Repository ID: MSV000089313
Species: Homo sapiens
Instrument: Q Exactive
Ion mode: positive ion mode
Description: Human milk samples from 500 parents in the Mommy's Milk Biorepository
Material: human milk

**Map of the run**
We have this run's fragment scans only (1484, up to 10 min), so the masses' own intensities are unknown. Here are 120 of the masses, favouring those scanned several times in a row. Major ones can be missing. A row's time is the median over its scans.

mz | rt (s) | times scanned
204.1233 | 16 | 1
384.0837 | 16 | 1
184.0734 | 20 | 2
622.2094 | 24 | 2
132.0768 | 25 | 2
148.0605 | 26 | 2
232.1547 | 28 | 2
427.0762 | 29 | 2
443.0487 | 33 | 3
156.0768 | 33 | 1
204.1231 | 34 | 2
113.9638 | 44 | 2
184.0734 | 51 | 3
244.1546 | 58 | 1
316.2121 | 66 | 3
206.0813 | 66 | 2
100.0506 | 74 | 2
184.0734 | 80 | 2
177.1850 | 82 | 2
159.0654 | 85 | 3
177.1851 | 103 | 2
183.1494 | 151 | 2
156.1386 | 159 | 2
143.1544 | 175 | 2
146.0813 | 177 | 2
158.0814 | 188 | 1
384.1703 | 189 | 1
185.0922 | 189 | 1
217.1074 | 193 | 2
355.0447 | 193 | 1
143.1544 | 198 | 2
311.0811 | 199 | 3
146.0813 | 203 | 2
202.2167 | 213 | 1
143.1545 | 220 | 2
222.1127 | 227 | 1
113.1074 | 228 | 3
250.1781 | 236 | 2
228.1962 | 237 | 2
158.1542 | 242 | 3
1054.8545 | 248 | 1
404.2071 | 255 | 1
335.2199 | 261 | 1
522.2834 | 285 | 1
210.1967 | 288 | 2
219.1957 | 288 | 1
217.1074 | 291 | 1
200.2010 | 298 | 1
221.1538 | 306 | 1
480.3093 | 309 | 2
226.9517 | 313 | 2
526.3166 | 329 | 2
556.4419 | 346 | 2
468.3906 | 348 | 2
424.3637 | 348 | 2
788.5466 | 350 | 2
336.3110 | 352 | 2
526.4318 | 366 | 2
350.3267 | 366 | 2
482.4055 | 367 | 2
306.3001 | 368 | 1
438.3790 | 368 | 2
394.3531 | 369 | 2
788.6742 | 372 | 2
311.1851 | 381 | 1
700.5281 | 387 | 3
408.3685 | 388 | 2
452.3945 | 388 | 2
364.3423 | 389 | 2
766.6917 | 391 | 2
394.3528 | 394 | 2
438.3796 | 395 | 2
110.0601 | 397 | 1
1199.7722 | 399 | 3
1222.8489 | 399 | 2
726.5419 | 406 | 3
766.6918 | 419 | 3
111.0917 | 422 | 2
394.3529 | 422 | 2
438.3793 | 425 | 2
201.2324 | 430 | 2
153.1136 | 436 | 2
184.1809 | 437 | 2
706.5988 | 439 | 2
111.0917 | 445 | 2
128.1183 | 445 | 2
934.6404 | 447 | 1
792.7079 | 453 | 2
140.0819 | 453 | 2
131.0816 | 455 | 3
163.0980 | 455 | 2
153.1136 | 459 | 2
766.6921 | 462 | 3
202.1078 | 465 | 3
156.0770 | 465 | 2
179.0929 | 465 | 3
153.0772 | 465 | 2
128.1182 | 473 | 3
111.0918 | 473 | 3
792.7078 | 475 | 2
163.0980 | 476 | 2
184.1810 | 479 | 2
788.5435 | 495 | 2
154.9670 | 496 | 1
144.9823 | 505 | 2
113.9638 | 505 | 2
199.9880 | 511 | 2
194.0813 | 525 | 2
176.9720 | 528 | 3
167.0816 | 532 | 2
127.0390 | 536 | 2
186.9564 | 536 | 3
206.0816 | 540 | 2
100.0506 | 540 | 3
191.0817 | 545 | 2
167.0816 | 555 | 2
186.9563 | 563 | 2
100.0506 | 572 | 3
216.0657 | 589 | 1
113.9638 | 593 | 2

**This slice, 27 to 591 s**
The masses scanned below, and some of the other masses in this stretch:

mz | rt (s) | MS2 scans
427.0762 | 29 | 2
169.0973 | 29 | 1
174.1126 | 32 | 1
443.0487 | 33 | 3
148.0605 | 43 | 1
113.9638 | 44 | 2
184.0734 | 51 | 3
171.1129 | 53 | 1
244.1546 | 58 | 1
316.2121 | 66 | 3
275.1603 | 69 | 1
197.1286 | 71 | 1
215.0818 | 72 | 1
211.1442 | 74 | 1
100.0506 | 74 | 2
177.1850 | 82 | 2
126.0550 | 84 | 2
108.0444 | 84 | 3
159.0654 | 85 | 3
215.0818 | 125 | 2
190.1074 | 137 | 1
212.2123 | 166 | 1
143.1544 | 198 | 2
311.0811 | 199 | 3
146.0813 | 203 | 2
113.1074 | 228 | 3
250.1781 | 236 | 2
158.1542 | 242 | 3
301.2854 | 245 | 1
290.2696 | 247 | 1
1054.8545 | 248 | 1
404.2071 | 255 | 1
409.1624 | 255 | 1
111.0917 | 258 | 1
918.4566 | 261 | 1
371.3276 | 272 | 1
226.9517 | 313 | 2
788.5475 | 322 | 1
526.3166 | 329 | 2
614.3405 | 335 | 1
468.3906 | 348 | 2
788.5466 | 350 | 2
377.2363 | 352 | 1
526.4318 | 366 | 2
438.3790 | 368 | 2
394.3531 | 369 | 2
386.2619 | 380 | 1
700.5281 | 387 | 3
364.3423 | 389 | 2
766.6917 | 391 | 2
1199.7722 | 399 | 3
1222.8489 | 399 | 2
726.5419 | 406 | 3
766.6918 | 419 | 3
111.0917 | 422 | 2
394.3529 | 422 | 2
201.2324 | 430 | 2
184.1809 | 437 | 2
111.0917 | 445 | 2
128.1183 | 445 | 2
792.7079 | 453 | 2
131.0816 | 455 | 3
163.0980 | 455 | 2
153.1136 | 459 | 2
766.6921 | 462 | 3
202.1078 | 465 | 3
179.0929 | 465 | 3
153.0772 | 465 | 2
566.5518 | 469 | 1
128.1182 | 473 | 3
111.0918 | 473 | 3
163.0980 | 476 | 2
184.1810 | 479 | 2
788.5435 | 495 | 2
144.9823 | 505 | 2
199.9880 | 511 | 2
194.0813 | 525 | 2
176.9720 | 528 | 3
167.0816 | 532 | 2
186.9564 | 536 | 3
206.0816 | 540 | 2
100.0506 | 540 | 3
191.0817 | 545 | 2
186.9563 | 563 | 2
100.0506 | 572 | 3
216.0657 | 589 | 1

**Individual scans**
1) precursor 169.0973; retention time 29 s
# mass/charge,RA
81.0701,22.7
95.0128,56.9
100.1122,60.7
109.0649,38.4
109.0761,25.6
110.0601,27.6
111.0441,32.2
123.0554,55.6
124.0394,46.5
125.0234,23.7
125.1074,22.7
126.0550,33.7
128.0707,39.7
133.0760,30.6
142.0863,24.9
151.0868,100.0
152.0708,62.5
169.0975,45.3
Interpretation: Ion formula C8H13N2O2+; adduct and structure open.
Annotated peaks:
  169.0975 = precursor
  152.0708 = C8H10NO2+ (loss of NH3)
  151.0868 = C8H11N2O+ (loss of H2O)
  142.0863 = C7H12NO2+ (loss of HCN)
  133.0760 = C8H9N2+ (loss of 2 H2O)
  128.0707 = C6H10NO2+ (loss of C2H3N)
  126.0550 = C6H8NO2+ (loss of C2H5N)
  125.1074 = C7H13N2+ (loss of CO2)
  124.0394 = C6H6NO2+ (loss of C2H7N)
  123.0554 = C6H7N2O+ (loss of C2H6O)
  111.0441 = C6H7O2+ (loss of C2H6N2)
  110.0601 = C6H8NO+ (loss of C2H5NO)
  109.0761 = C6H9N2+ (loss of C2H4O2)
  109.0649 = C7H9O+ (loss of CH4N2O)
  95.0128 = C5H3O2+ (loss of C3H10N2)
  81.0701 = C6H9+ (loss of C2H4N2O2)

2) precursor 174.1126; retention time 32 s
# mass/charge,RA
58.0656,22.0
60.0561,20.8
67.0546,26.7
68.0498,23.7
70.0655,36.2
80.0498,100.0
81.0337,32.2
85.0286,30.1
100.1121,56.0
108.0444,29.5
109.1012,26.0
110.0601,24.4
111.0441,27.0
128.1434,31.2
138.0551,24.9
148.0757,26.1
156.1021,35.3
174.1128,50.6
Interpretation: Ion formula C8H16NO3+; adduct and structure open.
Annotated peaks:
  174.1128 = precursor
  156.1021 = C8H14NO2+ (loss of H2O)
  111.0441 = C6H7O2+
  110.0601 = C6H8NO+
  108.0444 = C6H6NO+
  100.1121 = C6H14N+ (loss of C2H2O3)
  85.0286 = C4H5O2+ (loss of C4H11NO)
  81.0337 = C5H5O+
  80.0498 = C5H6N+
  70.0655 = C4H8N+
  68.0498 = C4H6N+
  67.0546 = C5H7+
  58.0656 = C3H8N+

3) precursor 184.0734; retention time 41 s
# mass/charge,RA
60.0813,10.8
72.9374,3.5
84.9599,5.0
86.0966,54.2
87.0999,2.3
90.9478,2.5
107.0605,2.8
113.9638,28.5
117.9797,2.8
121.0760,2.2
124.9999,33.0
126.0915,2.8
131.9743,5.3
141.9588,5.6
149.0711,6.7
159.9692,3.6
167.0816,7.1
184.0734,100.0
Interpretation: Ion formula C5H15NO4P+; adduct and structure open.
Annotated peaks:
  184.0734 = precursor
  124.9999 = C2H6O4P+ (loss of C3H9N)
  86.0966 = C5H12N+ (loss of H3PO4)
  60.0813 = C3H10N+

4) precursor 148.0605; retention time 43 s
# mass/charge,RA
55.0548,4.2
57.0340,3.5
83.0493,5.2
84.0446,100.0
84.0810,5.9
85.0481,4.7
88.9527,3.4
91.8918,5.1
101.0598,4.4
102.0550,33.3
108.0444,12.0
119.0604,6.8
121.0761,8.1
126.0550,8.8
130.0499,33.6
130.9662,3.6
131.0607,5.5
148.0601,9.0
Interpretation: [M+H]+ of C5H9NO4, probably glutamic acid, NC(CCC(=O)O)C(=O)O. Likely class: Carboxylic acids and derivatives.
Annotated peaks:
  148.0601 = precursor
  130.0499 = C5H8NO3+ (loss of H2O)
  102.0550 = C4H8NO2+ (loss of CH2O2)
  84.0446 = C4H6NO+ (loss of CH2O2 + H2O)
  55.0548 = C4H7+ (loss of CH3NO4)
Structure candidates for C5H9NO4 [M+H]+, most likely first:
  glutamic acid, NC(CCC(=O)O)C(=O)O (90%)
  none of these (10%)

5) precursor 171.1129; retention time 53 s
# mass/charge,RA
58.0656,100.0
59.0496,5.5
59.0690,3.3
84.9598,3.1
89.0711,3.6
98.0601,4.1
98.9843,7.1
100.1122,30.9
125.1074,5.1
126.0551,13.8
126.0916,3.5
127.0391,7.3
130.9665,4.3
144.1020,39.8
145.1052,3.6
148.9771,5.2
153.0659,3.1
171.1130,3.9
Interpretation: Ion formula C8H15N2O2+; adduct and structure open.
Annotated peaks:
  171.1130 = precursor
  144.1020 = C7H14NO2+ (loss of HCN)
  126.0551 = C6H8NO2+ (loss of C2H7N)
  125.1074 = C7H13N2+ (loss of CH2O2)
  100.1122 = C6H14N+ (loss of C2HNO2)
  98.0601 = C5H8NO+ (loss of C3H7NO)
  59.0496 = C3H7O+
  58.0656 = C3H8N+

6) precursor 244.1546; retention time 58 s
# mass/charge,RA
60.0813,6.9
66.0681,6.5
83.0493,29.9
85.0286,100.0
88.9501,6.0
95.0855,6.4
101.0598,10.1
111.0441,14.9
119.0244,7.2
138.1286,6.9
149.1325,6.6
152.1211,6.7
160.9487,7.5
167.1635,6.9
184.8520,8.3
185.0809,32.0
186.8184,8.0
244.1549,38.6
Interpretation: Fragments are those of a acylcarnitine. Mass fits CAR 5:1, C12H21NO4, as [M+H]+.
Annotated peaks:
  244.1549 = precursor
  185.0809 = C9H13O4+ (loss of C3H9N)
  149.1325 = C11H17+ (loss of CH5NO4)
  138.1286 = C9H16N+
  111.0441 = C6H7O2+
  101.0598 = C5H9O2+
  95.0855 = C7H11+
  85.0286 = C4H5O2+
  83.0493 = C5H7O+
  60.0813 = C3H10N+

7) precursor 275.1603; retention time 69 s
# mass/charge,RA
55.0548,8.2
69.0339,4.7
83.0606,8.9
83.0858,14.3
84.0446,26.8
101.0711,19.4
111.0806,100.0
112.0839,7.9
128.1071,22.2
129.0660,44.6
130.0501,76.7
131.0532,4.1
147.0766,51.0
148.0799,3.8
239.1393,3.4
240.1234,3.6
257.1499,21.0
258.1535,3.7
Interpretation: C12H23N2O5+; most likely C12H22N2O5 as [M+H]+. No structure assigned. Likely class: Carboxylic acids and derivatives.
Annotated peaks:
  257.1499 = C12H21N2O4+ (loss of H2O)
  147.0766 = C5H11N2O3+
  130.0501 = C5H8NO3+
  129.0660 = C5H9N2O2+
  128.1071 = C7H14NO+
  111.0806 = C7H11O+
  101.0711 = C4H9N2O+
  84.0446 = C4H6NO+
  83.0858 = C6H11+
  83.0606 = C4H7N2+
  69.0339 = C4H5O+
  55.0548 = C4H7+

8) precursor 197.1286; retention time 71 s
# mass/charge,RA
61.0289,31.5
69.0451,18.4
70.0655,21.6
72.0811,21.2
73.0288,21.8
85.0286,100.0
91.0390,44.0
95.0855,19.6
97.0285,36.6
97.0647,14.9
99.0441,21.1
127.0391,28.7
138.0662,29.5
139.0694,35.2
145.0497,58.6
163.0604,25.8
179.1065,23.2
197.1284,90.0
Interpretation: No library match. Formula: undetermined. Fragments with one fitting formula: 138.0662 C6H8N3O+, 99.0441 C5H7O2+, 97.0647 C6H9O+, 97.0285 C5H5O2+, 95.0855 C7H11+, 85.0286 C4H5O2+, 73.0288 C3H5O2+, 72.0811 C4H10N+, 70.0655 C4H8N+, 69.0451 C3H5N2+, 61.0289 C2H5O2+.

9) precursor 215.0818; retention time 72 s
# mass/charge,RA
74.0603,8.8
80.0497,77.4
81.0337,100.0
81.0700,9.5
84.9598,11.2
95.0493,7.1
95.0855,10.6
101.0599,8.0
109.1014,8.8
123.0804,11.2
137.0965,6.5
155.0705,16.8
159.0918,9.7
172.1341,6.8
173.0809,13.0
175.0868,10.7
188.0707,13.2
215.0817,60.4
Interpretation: Best ion formula, uncertain: C12H11N2O2+.
Annotated peaks:
  215.0817 = precursor
  188.0707 = C11H10NO2+ (loss of HCN)
  159.0918 = C10H11N2+ (loss of C2O2)
  95.0493 = C6H7O+
  81.0337 = C5H5O+
  80.0497 = C5H6N+

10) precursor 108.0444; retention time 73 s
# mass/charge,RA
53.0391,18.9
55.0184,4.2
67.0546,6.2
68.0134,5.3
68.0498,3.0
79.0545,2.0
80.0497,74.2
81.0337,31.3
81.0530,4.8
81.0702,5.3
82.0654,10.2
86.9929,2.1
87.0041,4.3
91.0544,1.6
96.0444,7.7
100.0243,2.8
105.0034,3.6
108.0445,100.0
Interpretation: Ion formula C6H6NO+; adduct and structure open.
Annotated peaks:
  108.0445 = precursor
  81.0337 = C5H5O+ (loss of HCN)
  80.0497 = C5H6N+ (loss of CO)
  68.0134 = C3H2NO+ (loss of C3H4)
  55.0184 = C3H3O+ (loss of C3H3N)
  53.0391 = C4H5+ (loss of C2HNO)
Structure candidates, most likely first:
  3-amino-4-hydroxycyclohexa-2,5-dien-1-one, NC1=CC(=O)C=CC1O as [M+H-H2O]+ (9%)
  Pyridine-3-carbaldehyde, O=Cc1cccnc1 as [M+H]+ (5%)
  none of these (86%)

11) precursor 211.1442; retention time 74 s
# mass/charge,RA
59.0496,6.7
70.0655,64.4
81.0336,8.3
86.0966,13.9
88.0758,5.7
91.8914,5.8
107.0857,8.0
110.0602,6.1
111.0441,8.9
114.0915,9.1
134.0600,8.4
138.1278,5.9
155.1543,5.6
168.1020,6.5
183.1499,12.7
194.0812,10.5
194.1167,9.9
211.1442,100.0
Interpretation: Ion formula C11H19N2O2+; adduct and structure open.
Annotated peaks:
  211.1442 = precursor
  183.1499 = C10H19N2O+ (loss of CO)
  168.1020 = C9H14NO2+ (loss of C2H5N)
  155.1543 = C9H19N2+ (loss of C2O2)
  138.1278 = C9H16N+ (loss of C2H3NO2)
  134.0600 = C8H8NO+
  114.0915 = C6H12NO+ (loss of C5H7NO)
  111.0441 = C6H7O2+
  110.0602 = C6H8NO+
  107.0857 = C8H11+
  88.0758 = C4H10NO+
  86.0966 = C5H12N+
  81.0336 = C5H5O+
  70.0655 = C4H8N+
  59.0496 = C3H7O+

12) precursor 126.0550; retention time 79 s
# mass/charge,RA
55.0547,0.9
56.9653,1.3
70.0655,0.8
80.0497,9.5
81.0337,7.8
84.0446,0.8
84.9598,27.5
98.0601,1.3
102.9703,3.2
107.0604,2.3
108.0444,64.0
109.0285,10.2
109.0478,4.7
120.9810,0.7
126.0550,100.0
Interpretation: C6H8NO2+; most likely C6H7NO2 as [M+H]+. No structure assigned. Likely class: Phenols.
Annotated peaks:
  126.0550 = precursor
  109.0285 = C6H5O2+ (loss of NH3)
  108.0444 = C6H6NO+ (loss of H2O)
  81.0337 = C5H5O+ (loss of CH3NO)
  80.0497 = C5H6N+ (loss of CH2O2)
Structure candidates for C6H7NO2 [M+H]+, most likely first:
  4-aminobenzene-1,3-diol, Nc1ccc(O)cc1O (11%)
  4-Aminocatechol, Nc1ccc(O)c(O)c1 (11%)
  3-aminobenzene-1,2-diol, Nc1cccc(O)c1O (7%)
  2-aminobenzene-1,3-diol, Nc1c(O)cccc1O (5%)
  aminohydroquinone, Nc1cc(O)ccc1O (4%)
  none of these (62%)

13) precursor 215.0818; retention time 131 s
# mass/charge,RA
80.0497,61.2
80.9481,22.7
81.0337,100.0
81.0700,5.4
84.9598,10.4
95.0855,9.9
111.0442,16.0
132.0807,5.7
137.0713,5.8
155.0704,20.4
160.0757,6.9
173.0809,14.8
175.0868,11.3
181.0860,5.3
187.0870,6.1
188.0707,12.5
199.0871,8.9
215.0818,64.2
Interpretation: Ion formula C12H11N2O2+; adduct and structure open. A better scan would help confirm this.
Annotated peaks:
  215.0818 = precursor
  188.0707 = C11H10NO2+ (loss of HCN)
  187.0870 = C11H11N2O+ (loss of CO)
  160.0757 = C10H10NO+ (loss of C2HNO)
  132.0807 = C9H10N+ (loss of C3HNO2)
  111.0442 = C6H7O2+
  81.0337 = C5H5O+
  80.0497 = C5H6N+

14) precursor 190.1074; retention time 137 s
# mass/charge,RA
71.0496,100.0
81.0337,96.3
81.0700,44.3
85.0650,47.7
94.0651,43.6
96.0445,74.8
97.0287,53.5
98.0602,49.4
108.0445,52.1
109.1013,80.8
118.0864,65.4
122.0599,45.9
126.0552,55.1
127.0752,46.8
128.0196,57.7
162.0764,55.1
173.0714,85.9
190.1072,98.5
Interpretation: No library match. Formula: undetermined. Losses from the precursor: C2H4 to 162.0764. Fragments with one fitting formula: 162.0764 C6H12NO4+, 127.0752 C7H11O2+, 118.0864 C5H12NO2+, 98.0602 C5H8NO+, 85.0650 C5H9O+, 81.0700 C6H9+, 71.0496 C4H7O+.

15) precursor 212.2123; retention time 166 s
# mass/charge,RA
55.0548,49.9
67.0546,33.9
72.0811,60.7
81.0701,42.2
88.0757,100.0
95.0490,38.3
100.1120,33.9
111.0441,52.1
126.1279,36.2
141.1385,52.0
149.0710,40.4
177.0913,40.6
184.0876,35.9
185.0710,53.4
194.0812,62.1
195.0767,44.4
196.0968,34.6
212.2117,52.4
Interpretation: Ion formula C12H26N3+; adduct and structure open. Another ion of the same compound would help confirm this.

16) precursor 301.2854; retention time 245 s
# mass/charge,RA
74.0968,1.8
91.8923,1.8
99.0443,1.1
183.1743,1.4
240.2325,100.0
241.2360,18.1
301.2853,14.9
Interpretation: Ion formula C17H37N2O2+; adduct and structure open.
Annotated peaks:
  301.2853 = precursor
  240.2325 = C15H30NO+ (loss of C2H7NO)
Structure candidates for C17H36N2O2 [M+H]+, most likely first:
  lauramidopropyl dimethylamine oxide, CCCCCCCCCCCC(=O)NCCC[N+](C)(C)[O-] (24%)
  none of these (76%)

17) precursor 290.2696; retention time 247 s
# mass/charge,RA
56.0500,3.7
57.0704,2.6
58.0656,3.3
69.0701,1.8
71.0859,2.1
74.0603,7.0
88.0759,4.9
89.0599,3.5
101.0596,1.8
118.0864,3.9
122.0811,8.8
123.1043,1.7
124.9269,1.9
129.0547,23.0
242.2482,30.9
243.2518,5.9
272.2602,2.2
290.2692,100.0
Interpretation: Ion formula C16H36NO3+; adduct and structure open.
Annotated peaks:
  290.2692 = precursor
  242.2482 = C15H32NO+ (loss of CH4O2)
  122.0811 = C4H12NO3+
  118.0864 = C5H12NO2+
  101.0596 = C5H9O2+
  88.0759 = C4H10NO+
  74.0603 = C3H8NO+
  71.0859 = C5H11+
  69.0701 = C5H9+
  58.0656 = C3H8N+
  57.0704 = C4H9+
  56.0500 = C3H6N+

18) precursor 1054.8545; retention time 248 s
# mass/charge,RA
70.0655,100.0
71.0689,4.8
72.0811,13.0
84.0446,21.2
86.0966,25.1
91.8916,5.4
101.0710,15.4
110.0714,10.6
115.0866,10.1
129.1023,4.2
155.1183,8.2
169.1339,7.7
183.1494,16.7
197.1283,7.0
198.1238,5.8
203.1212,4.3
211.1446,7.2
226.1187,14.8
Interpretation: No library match. Formula: undetermined. Fragments with one fitting formula: 169.1339 C9H17N2O+, 155.1183 C8H15N2O+, 115.0866 C5H11N2O+, 110.0714 C5H8N3+, 101.0710 C4H9N2O+, 86.0966 C5H12N+, 84.0446 C4H6NO+, 72.0811 C4H10N+, 70.0655 C4H8N+.

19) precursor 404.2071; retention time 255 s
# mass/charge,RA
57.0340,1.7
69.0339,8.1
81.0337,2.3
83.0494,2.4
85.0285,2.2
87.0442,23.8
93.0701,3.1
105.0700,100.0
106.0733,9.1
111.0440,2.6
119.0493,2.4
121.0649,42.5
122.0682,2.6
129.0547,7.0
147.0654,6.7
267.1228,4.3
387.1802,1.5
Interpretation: Ion formula C22H30NO6+; adduct and structure open.
Annotated peaks:
  267.1228 = C14H19O5+
  147.0654 = C6H11O4+
  129.0547 = C6H9O3+
  121.0649 = C8H9O+
  105.0700 = C8H9+
  87.0442 = C4H7O2+
  69.0339 = C4H5O+

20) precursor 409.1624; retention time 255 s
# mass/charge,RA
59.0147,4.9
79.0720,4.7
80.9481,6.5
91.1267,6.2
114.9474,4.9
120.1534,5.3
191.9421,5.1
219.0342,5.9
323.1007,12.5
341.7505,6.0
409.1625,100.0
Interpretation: Ion formula C22H26NaO6+; adduct and structure open. Another ion of the same compound would help confirm this.

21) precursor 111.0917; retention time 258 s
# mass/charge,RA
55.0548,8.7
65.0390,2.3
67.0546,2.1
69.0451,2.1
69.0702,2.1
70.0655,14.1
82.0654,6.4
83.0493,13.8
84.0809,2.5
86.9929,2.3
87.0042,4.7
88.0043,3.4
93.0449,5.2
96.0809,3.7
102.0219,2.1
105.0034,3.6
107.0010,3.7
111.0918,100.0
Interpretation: Ion formula C6H11N2+; adduct and structure open.

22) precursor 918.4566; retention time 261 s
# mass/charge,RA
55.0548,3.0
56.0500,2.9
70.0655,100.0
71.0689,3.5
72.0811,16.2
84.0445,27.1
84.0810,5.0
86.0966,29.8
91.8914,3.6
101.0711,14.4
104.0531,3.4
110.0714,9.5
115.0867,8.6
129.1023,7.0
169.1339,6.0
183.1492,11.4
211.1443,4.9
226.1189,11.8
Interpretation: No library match. Formula: undetermined. Fragments with one fitting formula: 169.1339 C9H17N2O+, 129.1023 C6H13N2O+, 115.0867 C5H11N2O+, 110.0714 C5H8N3+, 101.0711 C4H9N2O+, 86.0966 C5H12N+, 84.0810 C5H10N+, 84.0445 C4H6NO+, 72.0811 C4H10N+, 70.0655 C4H8N+.

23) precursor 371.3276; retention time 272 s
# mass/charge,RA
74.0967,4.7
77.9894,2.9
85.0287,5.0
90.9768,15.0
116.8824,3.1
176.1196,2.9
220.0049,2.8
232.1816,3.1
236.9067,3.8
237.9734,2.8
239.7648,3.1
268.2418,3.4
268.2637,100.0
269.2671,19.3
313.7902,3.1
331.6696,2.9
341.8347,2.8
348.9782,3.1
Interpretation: Ion formula C21H43N2O3+; adduct and structure open.
Annotated peaks:
  268.2637 = C17H34NO+
  85.0287 = C4H5O2+
  74.0967 = C4H12N+

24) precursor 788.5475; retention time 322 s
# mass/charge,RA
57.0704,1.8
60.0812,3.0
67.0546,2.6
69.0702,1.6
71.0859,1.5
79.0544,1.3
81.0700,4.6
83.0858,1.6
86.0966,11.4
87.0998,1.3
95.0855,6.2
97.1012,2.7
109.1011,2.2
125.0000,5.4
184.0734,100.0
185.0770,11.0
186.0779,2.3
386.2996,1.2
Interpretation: Probably PS 36:2, C42H78NO10P, as [M+H]+.
Annotated peaks:
  184.0734 = C5H15NO4P+
  125.0000 = C2H6O4P+
  95.0855 = C7H11+
  86.0966 = C5H12N+
  81.0700 = C6H9+

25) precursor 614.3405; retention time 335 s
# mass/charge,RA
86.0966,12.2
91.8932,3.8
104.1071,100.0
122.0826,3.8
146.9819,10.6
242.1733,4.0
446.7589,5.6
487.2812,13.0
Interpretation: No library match. Formula: undetermined. Fragments with one fitting formula: 104.1071 C5H14NO+, 86.0966 C5H12N+.

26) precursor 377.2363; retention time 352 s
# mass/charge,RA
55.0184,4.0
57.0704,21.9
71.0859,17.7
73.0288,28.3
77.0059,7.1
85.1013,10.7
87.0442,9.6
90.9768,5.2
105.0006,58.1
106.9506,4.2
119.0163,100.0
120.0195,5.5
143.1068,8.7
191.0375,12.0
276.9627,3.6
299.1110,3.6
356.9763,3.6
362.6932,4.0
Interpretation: C19H37O5S+; most likely C19H36O5S as [M+H]+. No structure assigned. Likely class: Carboxylic acids and derivatives.
Annotated peaks:
  191.0375 = C7H11O4S+
  143.1068 = C8H15O2+
  119.0163 = C4H7O2S+
  105.0006 = C3H5O2S+
  87.0442 = C4H7O2+
  85.1013 = C6H13+
  77.0059 = C2H5OS+
  73.0288 = C3H5O2+
  71.0859 = C5H11+
  57.0704 = C4H9+
  55.0184 = C3H3O+

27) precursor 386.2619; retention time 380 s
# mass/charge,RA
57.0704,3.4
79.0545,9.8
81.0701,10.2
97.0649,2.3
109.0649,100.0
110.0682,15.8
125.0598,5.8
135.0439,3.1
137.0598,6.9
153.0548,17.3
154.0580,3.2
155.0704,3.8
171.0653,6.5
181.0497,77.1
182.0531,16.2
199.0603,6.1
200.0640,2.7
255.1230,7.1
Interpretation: C21H37O6+; most likely C21H36O6 as [M+H]+. No structure assigned. The selected precursor is its M+1 isotope peak.

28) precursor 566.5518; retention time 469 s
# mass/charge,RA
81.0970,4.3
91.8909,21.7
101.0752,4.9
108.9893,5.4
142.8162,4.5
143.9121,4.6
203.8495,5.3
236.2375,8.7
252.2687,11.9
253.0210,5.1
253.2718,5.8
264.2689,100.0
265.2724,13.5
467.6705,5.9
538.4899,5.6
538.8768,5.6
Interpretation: A weak lead: Cer 36:1;O2, C36H71NO3, [M+H]+. A better scan would help confirm this.
Annotated peaks:
  264.2689 = C18H34N+
  252.2687 = C17H34N+
  236.2375 = C16H30N+

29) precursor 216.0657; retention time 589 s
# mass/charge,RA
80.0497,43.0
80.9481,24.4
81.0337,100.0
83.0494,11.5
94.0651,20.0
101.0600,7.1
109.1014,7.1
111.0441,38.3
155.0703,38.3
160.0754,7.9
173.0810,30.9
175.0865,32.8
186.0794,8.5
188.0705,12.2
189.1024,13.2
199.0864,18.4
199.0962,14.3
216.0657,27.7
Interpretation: Ion formula C12H10NO3+; adduct and structure open. Another ion of the same compound would help confirm this.

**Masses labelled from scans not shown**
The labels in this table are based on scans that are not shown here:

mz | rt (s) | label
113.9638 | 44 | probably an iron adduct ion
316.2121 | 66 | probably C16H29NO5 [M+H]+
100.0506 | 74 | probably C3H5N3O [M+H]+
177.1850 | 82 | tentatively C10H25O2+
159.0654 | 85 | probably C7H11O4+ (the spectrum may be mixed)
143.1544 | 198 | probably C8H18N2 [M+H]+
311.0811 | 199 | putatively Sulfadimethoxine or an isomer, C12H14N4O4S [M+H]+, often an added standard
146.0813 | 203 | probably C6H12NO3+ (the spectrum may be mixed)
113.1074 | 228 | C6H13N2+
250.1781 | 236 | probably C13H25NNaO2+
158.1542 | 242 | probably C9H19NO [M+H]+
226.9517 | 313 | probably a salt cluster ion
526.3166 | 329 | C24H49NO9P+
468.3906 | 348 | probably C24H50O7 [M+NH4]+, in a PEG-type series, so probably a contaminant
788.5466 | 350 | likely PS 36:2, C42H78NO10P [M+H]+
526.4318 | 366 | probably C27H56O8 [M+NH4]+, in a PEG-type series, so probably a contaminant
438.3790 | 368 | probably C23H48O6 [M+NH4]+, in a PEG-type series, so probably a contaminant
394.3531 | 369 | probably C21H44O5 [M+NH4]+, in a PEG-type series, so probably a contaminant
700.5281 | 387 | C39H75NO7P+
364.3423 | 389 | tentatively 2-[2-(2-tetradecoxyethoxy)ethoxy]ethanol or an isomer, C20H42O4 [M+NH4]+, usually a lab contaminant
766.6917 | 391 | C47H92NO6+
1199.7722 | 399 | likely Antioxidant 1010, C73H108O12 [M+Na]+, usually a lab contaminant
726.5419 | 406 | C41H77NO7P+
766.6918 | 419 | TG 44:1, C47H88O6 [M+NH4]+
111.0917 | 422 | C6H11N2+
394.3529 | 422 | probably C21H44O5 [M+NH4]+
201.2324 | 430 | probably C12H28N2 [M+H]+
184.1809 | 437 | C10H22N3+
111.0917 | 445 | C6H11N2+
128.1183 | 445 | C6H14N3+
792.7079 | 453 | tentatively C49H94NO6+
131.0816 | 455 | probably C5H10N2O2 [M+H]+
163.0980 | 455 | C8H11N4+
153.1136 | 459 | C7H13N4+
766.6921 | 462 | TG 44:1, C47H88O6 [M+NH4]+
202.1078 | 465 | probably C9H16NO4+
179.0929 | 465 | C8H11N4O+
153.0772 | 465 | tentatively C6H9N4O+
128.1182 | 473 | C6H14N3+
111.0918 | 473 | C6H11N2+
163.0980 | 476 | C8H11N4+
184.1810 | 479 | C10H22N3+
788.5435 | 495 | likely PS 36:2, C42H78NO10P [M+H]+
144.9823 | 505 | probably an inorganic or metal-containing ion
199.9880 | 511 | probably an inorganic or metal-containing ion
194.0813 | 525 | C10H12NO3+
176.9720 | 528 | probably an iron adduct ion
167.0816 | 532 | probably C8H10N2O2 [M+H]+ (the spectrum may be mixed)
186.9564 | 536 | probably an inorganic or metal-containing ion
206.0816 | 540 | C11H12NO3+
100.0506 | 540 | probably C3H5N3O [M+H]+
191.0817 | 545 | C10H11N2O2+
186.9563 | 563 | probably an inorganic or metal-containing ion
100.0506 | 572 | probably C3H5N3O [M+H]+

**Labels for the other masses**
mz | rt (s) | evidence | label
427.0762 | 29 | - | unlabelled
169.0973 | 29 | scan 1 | C8H13N2O2+
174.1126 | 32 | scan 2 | C8H16NO3+
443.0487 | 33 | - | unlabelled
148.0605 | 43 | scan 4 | likely glutamic acid, C5H9NO4 [M+H]+
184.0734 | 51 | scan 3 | C5H15NO4P+
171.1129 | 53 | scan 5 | C8H15N2O2+
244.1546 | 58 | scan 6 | CAR 5:1, C12H21NO4 [M+H]+
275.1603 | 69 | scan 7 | probably C12H22N2O5 [M+H]+
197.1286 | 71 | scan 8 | unlabelled
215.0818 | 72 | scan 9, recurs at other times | tentatively C12H11N2O2+ (perhaps background, or a peak's tail)
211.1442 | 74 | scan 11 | C11H19N2O2+
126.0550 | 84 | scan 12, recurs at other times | probably C6H7NO2 [M+H]+ (perhaps background, or a peak's tail)
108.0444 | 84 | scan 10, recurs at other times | C6H6NO+ (perhaps background, or a peak's tail)
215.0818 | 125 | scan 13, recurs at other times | probably C12H11N2O2+ (perhaps background, or a peak's tail)
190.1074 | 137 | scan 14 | unlabelled
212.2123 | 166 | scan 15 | probably C12H26N3+
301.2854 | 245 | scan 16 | C17H37N2O2+
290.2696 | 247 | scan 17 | C16H36NO3+
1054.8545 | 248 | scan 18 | unlabelled
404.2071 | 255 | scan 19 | C22H30NO6+
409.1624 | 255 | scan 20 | probably C22H26NaO6+
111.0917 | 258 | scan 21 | probably C6H11N2+
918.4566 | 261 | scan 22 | unlabelled
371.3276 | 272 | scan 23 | C21H43N2O3+
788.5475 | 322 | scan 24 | likely PS 36:2, C42H78NO10P [M+H]+
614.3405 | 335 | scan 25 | unlabelled
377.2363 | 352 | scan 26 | probably C19H36O5S [M+H]+
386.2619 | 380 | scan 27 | perhaps an isotope peak of C21H37O6+
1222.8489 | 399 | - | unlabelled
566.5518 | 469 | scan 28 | tentatively Cer 36:1;O2, C36H71NO3 [M+H]+
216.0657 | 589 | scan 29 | probably C12H10NO3+